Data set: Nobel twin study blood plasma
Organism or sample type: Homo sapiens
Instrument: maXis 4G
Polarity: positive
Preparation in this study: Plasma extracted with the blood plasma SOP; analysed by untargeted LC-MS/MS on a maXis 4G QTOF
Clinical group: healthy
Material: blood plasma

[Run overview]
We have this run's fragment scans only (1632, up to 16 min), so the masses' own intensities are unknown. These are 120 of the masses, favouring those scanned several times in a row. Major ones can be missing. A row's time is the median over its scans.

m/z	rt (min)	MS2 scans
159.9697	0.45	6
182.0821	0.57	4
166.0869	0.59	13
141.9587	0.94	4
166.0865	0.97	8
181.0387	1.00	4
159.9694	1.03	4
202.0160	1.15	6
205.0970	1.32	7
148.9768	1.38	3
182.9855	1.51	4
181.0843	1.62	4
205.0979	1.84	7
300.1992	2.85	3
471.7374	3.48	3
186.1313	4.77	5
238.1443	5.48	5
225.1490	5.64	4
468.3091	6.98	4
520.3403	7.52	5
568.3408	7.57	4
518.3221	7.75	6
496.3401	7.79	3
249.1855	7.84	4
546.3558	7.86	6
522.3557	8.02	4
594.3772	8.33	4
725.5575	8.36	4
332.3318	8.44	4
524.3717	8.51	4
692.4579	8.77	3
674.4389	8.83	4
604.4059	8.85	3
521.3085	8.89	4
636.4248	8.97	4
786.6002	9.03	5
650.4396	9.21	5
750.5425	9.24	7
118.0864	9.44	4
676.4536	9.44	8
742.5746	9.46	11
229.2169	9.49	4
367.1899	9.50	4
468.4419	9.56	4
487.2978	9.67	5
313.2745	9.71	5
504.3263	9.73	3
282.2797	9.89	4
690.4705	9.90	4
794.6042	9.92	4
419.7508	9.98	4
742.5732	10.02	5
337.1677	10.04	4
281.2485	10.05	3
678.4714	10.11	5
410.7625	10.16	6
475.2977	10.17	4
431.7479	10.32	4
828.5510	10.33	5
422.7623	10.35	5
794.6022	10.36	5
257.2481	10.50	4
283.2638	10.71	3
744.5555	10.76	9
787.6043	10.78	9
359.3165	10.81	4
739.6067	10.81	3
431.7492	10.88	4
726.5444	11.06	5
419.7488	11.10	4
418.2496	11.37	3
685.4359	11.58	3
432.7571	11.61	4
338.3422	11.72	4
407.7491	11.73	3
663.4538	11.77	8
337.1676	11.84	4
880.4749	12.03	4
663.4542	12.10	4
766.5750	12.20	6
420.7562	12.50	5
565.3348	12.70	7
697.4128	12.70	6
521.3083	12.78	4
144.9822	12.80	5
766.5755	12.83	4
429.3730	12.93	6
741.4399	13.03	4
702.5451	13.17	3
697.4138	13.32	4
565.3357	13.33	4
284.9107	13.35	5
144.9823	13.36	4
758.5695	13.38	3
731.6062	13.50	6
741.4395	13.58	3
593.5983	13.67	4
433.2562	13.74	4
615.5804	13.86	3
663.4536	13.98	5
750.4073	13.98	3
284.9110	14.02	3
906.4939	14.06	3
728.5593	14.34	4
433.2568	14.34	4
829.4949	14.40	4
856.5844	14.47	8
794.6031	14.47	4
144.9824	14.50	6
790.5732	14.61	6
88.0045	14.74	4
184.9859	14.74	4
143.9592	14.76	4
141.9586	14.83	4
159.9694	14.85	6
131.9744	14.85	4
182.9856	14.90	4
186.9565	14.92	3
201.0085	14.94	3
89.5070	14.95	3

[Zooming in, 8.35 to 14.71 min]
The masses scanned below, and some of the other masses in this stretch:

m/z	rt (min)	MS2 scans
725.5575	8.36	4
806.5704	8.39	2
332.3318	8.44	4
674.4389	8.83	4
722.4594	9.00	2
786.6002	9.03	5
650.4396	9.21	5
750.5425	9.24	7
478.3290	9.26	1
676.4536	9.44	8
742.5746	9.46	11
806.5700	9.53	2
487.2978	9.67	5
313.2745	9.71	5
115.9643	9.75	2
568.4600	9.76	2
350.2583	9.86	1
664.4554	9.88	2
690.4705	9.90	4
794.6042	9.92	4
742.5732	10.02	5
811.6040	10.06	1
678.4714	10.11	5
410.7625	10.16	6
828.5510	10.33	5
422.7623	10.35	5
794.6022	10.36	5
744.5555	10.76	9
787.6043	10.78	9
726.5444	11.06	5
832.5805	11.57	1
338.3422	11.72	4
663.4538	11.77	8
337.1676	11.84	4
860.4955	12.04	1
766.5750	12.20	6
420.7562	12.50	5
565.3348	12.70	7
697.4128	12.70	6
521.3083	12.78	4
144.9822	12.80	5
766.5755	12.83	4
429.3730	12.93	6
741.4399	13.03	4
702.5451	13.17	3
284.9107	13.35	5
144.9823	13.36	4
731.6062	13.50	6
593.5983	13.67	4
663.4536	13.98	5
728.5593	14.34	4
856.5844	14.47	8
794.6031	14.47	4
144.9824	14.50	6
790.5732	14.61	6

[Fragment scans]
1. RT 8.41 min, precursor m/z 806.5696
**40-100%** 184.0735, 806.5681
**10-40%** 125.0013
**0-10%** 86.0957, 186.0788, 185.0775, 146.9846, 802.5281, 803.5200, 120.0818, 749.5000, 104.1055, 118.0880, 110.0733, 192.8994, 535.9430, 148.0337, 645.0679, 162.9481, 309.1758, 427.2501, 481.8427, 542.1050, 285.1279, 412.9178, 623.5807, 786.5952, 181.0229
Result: Likely formula C46H80NO8P ([M+H]+, ion C46H81NO8P+). Estimated probability 0.99.
Assigned peaks: 86.0957 C5H12N+; 146.9846 C4H4O4P+; 184.0735 C5H15NO4P+; 806.5681 C46H81NO8P+ (precursor)

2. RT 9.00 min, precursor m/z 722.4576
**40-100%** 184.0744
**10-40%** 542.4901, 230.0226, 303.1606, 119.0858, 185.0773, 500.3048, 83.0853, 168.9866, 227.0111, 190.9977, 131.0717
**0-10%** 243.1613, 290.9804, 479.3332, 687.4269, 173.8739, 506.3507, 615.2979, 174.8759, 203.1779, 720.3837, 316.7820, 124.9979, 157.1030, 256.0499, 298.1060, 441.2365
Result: Best ion formula, uncertain: C36H69NO11P+. A better scan would help confirm this.

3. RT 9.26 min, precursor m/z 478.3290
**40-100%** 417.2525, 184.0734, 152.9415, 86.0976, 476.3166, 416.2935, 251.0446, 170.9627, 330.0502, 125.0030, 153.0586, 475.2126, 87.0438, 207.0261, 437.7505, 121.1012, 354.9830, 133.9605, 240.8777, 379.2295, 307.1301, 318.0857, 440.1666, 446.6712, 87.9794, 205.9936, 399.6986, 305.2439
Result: Best ion formula, uncertain: C24H49NO6P+.

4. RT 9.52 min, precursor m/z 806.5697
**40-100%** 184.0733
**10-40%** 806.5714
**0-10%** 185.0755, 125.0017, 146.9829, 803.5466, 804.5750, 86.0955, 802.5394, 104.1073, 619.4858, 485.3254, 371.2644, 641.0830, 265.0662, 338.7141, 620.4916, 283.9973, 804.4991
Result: Likely formula C46H80NO8P ([M+H]+, ion C46H81NO8P+). Estimated probability 0.90.
Assigned peaks: 184.0733 C5H15NO4P+; 806.5714 C46H81NO8P+ (precursor)

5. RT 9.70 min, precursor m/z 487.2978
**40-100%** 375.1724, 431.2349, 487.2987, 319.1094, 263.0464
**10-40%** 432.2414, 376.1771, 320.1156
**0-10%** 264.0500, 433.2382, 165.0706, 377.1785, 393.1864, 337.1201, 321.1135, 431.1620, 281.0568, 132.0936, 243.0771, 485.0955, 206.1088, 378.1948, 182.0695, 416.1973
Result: [M+H]+ of C29H43O4P; best candidate, uncertain: CC(C)(C)c1cc2c(c(C(C)(C)C)c1)OP(=O)(O)Oc1c(cc(C(C)(C)C)cc1C(C)(C)C)C2. Estimated probability 0.56. Likely class: Organic phosphoric acids and derivatives.
Chance of each structure for C29H43O4P [M+H]+: 56% CC(C)(C)c1cc2c(c(C(C)(C)C)c1)OP(=O)(O)Oc1c(cc(C(C)(C)C)cc1C(C)(C)C)C2; 3% COP1(=O)Oc2c(cc(C(C)(C)C)cc2C(C)(C)C)-c2cc(C(C)(C)C)cc(C(C)(C)C)c2O1; 3% CC(C)(C)c1cc(C(C)(C)C)c2cc1Cc1cc(c(C(C)(C)C)cc1C(C)(C)C)OP(=O)(O)O2; 38% other
Assigned peaks: 263.0464 C13H12O4P+; 319.1094 C17H20O4P+; 375.1724 C21H28O4P+; 431.2349 C25H36O4P+ (loss of C4H8); 432.2414 C25H37O4P+•; 487.2987 C29H44O4P+ (precursor)

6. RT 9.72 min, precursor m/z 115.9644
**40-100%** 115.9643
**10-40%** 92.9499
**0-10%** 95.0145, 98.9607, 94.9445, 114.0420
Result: Reads as inorganic or metal-containing ion. Estimated probability 0.65.

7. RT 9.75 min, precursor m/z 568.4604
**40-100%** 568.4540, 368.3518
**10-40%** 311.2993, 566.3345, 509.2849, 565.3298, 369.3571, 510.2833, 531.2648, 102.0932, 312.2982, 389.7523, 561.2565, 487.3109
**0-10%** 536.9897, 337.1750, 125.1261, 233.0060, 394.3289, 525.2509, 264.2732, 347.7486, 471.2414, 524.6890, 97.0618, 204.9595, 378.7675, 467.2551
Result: Best ion formula, uncertain: C33H62NO6+. A better scan would help confirm this. Some main peaks are unassigned, so the spectrum may be mixed.

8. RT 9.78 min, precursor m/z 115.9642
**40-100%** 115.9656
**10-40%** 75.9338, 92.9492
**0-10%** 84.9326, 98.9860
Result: Reads as inorganic or metal-containing ion. Estimated probability 0.65.

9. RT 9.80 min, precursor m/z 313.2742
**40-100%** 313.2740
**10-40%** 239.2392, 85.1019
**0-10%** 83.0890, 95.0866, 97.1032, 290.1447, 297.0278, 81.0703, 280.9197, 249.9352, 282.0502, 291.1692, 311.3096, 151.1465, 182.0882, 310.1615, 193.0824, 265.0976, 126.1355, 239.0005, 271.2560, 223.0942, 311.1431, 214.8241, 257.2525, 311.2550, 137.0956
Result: Best ion formula, uncertain: C19H37O3+.

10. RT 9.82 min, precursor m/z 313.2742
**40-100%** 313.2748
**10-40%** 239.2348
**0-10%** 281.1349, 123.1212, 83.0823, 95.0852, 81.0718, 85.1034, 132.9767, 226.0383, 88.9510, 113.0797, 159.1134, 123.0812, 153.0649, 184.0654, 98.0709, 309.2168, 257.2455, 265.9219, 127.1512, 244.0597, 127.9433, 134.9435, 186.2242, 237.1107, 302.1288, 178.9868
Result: Best ion formula, uncertain: C19H37O3+.

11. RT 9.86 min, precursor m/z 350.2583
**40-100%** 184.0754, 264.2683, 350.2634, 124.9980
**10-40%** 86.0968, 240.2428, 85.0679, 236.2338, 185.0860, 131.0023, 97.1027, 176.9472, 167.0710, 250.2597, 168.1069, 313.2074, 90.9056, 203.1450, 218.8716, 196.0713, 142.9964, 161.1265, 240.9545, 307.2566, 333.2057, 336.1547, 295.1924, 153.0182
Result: Unassigned.

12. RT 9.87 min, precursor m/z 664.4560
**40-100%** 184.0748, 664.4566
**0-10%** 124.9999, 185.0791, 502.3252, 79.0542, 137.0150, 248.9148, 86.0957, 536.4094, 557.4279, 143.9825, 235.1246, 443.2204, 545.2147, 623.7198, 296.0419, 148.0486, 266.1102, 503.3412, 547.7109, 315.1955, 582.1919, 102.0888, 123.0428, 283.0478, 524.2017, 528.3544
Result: Best ion formula, uncertain: C34H67NO9P+. Estimated probability 0.81.
Assigned peaks: 124.9999 C2H6O4P+; 184.0748 C12H10NO+

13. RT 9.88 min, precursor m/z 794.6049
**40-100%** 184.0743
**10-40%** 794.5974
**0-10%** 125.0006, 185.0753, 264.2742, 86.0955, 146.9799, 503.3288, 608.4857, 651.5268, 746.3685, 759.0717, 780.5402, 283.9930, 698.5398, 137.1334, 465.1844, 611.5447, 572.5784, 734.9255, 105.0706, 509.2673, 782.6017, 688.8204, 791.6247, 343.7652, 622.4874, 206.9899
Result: Probably PC O-38:5, C46H84NO7P, as [M+H]+. Estimated probability 0.81.
Assigned peaks: 125.0006 C2H6O4P+; 184.0743 C5H15NO4P+; 794.5974 C46H85NO7P+ (precursor)

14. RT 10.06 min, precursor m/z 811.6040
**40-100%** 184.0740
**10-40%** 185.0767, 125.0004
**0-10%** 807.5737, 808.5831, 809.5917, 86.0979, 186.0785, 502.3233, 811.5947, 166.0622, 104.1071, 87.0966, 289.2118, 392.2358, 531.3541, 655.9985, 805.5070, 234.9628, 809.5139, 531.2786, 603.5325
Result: Lipid PC 38:4 (C46H84NO8P, [M+H]+); chains and positions are not fixed. The selected precursor is its M+1 isotope peak. Estimated probability 0.91.

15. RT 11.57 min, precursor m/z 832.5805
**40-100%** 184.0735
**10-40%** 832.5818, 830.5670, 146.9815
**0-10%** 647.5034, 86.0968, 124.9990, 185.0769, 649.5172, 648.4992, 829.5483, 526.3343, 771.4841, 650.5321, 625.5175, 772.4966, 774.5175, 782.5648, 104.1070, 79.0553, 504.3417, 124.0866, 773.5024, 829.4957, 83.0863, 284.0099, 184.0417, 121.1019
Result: Probably PC 40:7, C48H82NO8P, as [M+H]+. A better scan would help confirm this. Estimated probability 0.85.
Assigned peaks: 86.0968 C5H12N+; 124.9990 C2H6O4P+; 184.0735 C5H15NO4P+; 832.5818 C48H83NO8P+ (precursor)

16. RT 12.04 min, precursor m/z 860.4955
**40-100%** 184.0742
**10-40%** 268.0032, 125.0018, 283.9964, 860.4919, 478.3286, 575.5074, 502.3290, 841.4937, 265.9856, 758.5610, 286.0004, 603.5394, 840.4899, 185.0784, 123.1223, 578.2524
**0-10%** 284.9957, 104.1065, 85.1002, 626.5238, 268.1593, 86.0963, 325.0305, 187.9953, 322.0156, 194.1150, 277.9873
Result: Neutral losses: HF to 840.4899.

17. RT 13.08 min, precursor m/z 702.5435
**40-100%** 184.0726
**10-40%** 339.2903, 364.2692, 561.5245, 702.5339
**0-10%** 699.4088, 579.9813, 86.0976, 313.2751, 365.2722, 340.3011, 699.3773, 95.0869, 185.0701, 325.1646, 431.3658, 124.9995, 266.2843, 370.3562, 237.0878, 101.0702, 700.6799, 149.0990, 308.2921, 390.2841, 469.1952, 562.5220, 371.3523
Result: Best ion formula, uncertain: C39H77NO7P+. Estimated probability 0.84.
Assigned peaks: 124.9995 C2H6O4P+; 184.0726 C5H15NO4P+; 237.0878 C9H18O5P+; 266.2843 C18H36N+; 313.2751 C19H37O3+; 339.2903 C21H39O3+; 340.3011 C24H38N+; 371.3523 C23H47O3+; 431.3658 C25H52O3P+; 561.5245 C37H69O3+; 562.5220 C36H68NO3+

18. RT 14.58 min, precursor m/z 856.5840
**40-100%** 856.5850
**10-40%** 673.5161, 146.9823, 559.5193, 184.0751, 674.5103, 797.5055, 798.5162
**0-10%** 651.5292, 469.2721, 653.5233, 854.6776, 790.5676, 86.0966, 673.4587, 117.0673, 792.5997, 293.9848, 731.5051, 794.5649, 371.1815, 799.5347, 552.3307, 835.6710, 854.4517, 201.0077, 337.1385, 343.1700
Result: Tentatively the lipid PC O-40:7;O (C48H84NO8P, [M+Na]+). Estimated probability 0.60.
Assigned peaks: 86.0966 C5H12N+; 146.9823 C2H5NaO4P+; 184.0751 C12H10NO+; 337.1385 C12H27NaO7P+; 343.1700 C24H23O2+; 790.5676 C44H82NNaO7P+ (loss of C4H2O); 797.5055 C45H75NaO8P+ (loss of C3H9N); 798.5162 C45H76NaO8P+•; 856.5850 C48H84NNaO8P+ (precursor)

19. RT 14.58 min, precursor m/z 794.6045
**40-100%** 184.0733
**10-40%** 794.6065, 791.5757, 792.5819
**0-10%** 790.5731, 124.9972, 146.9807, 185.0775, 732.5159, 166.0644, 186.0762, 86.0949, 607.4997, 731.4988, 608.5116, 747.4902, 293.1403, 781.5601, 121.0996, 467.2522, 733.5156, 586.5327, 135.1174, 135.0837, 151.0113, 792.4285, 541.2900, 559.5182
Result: Best ion formula, uncertain: C46H85NO7P+. Estimated probability 0.63. Likely class: Glycerophospholipids.
Assigned peaks: 184.0733 C5H15NO4P+; 794.6065 C46H85NO7P+ (precursor)

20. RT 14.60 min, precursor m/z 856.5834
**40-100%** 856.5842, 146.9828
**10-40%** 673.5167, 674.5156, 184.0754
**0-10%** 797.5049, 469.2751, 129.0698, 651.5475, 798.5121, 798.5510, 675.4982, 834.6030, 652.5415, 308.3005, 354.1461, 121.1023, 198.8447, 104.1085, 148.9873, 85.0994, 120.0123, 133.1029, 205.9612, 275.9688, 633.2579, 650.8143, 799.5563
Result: Best ion formula, uncertain: C48H84NNaO8P+. Estimated probability 0.75.
Assigned peaks: 129.0698 C10H9+; 184.0754 C12H10NO+; 797.5049 C45H75NaO8P+ (loss of C3H9N); 856.5842 C48H84NNaO8P+ (precursor)

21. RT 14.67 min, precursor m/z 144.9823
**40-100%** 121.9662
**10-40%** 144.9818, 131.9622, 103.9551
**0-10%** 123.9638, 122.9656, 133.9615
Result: Best ion formula, uncertain: C5H2N2NaS+. This spectrum alone may not be enough to confirm it. Some main peaks are unassigned, so the spectrum may be mixed.

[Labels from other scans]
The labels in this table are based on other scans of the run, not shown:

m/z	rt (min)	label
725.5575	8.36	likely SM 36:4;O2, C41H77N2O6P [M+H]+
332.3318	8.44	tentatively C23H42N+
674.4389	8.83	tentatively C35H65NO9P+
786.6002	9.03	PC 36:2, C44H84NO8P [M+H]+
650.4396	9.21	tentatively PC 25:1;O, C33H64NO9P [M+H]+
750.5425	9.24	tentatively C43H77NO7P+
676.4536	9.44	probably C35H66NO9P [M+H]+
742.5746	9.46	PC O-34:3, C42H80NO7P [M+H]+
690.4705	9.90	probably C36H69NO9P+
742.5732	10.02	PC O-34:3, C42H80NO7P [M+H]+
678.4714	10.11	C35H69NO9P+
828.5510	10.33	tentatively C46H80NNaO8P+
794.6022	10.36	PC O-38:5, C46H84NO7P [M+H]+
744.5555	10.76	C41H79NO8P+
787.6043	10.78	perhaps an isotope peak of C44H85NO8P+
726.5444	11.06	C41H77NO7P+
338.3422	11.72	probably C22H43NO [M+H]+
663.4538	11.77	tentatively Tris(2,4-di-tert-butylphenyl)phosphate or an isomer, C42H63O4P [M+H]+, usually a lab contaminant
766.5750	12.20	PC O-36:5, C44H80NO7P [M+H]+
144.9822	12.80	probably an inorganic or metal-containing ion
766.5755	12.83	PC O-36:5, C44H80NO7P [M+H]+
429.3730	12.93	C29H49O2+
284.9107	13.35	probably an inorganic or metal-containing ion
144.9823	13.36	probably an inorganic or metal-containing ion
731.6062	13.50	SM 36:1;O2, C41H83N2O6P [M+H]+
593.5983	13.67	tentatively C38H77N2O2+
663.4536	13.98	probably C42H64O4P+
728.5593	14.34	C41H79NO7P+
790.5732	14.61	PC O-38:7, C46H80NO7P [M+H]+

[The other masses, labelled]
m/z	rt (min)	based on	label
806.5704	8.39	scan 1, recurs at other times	probably C46H80NO8P [M+H]+ (perhaps background, or a peak's tail)
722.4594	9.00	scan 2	tentatively C36H69NO11P+
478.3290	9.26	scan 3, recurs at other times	tentatively C24H49NO6P+ (perhaps background, or a peak's tail)
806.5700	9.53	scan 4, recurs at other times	probably C46H80NO8P [M+H]+ (perhaps background, or a peak's tail)
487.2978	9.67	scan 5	tentatively CC(C)(C)c1cc2c(c(C(C)(C)C)c1)OP(=O)(O)Oc1c(cc(C(C)(C)C)cc1C(C)(C)C)C2, C29H43O4P [M+H]+, usually a lab contaminant
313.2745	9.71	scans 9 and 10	tentatively C19H37O3+
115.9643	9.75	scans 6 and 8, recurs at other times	probably an inorganic or metal-containing ion (perhaps background, or a peak's tail)
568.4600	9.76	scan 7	tentatively C33H62NO6+ (the spectrum may be mixed)
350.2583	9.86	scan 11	not assigned
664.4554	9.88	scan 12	tentatively C34H67NO9P+
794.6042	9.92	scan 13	likely PC O-38:5, C46H84NO7P [M+H]+
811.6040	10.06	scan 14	perhaps an isotope peak of C46H85NO8P+
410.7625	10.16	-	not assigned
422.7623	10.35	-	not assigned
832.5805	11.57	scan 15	likely PC 40:7, C48H82NO8P [M+H]+
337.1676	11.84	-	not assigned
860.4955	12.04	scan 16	not assigned
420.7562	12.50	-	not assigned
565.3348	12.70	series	likely an ethoxylated polymer, one of a series 44.026 Da apart in neutral mass
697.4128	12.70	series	likely an ethoxylated polymer, one of a series 44.026 Da apart in neutral mass
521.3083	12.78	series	likely an ethoxylated polymer, one of a series 44.026 Da apart in neutral mass
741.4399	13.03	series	likely an ethoxylated polymer, one of a series 44.026 Da apart in neutral mass
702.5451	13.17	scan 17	tentatively C39H77NO7P+
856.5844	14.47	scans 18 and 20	tentatively PC O-40:7;O, C48H84NO8P [M+Na]+
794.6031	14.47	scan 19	tentatively C46H85NO7P+
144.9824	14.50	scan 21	tentatively C5H2N2NaS+ (the spectrum may be mixed)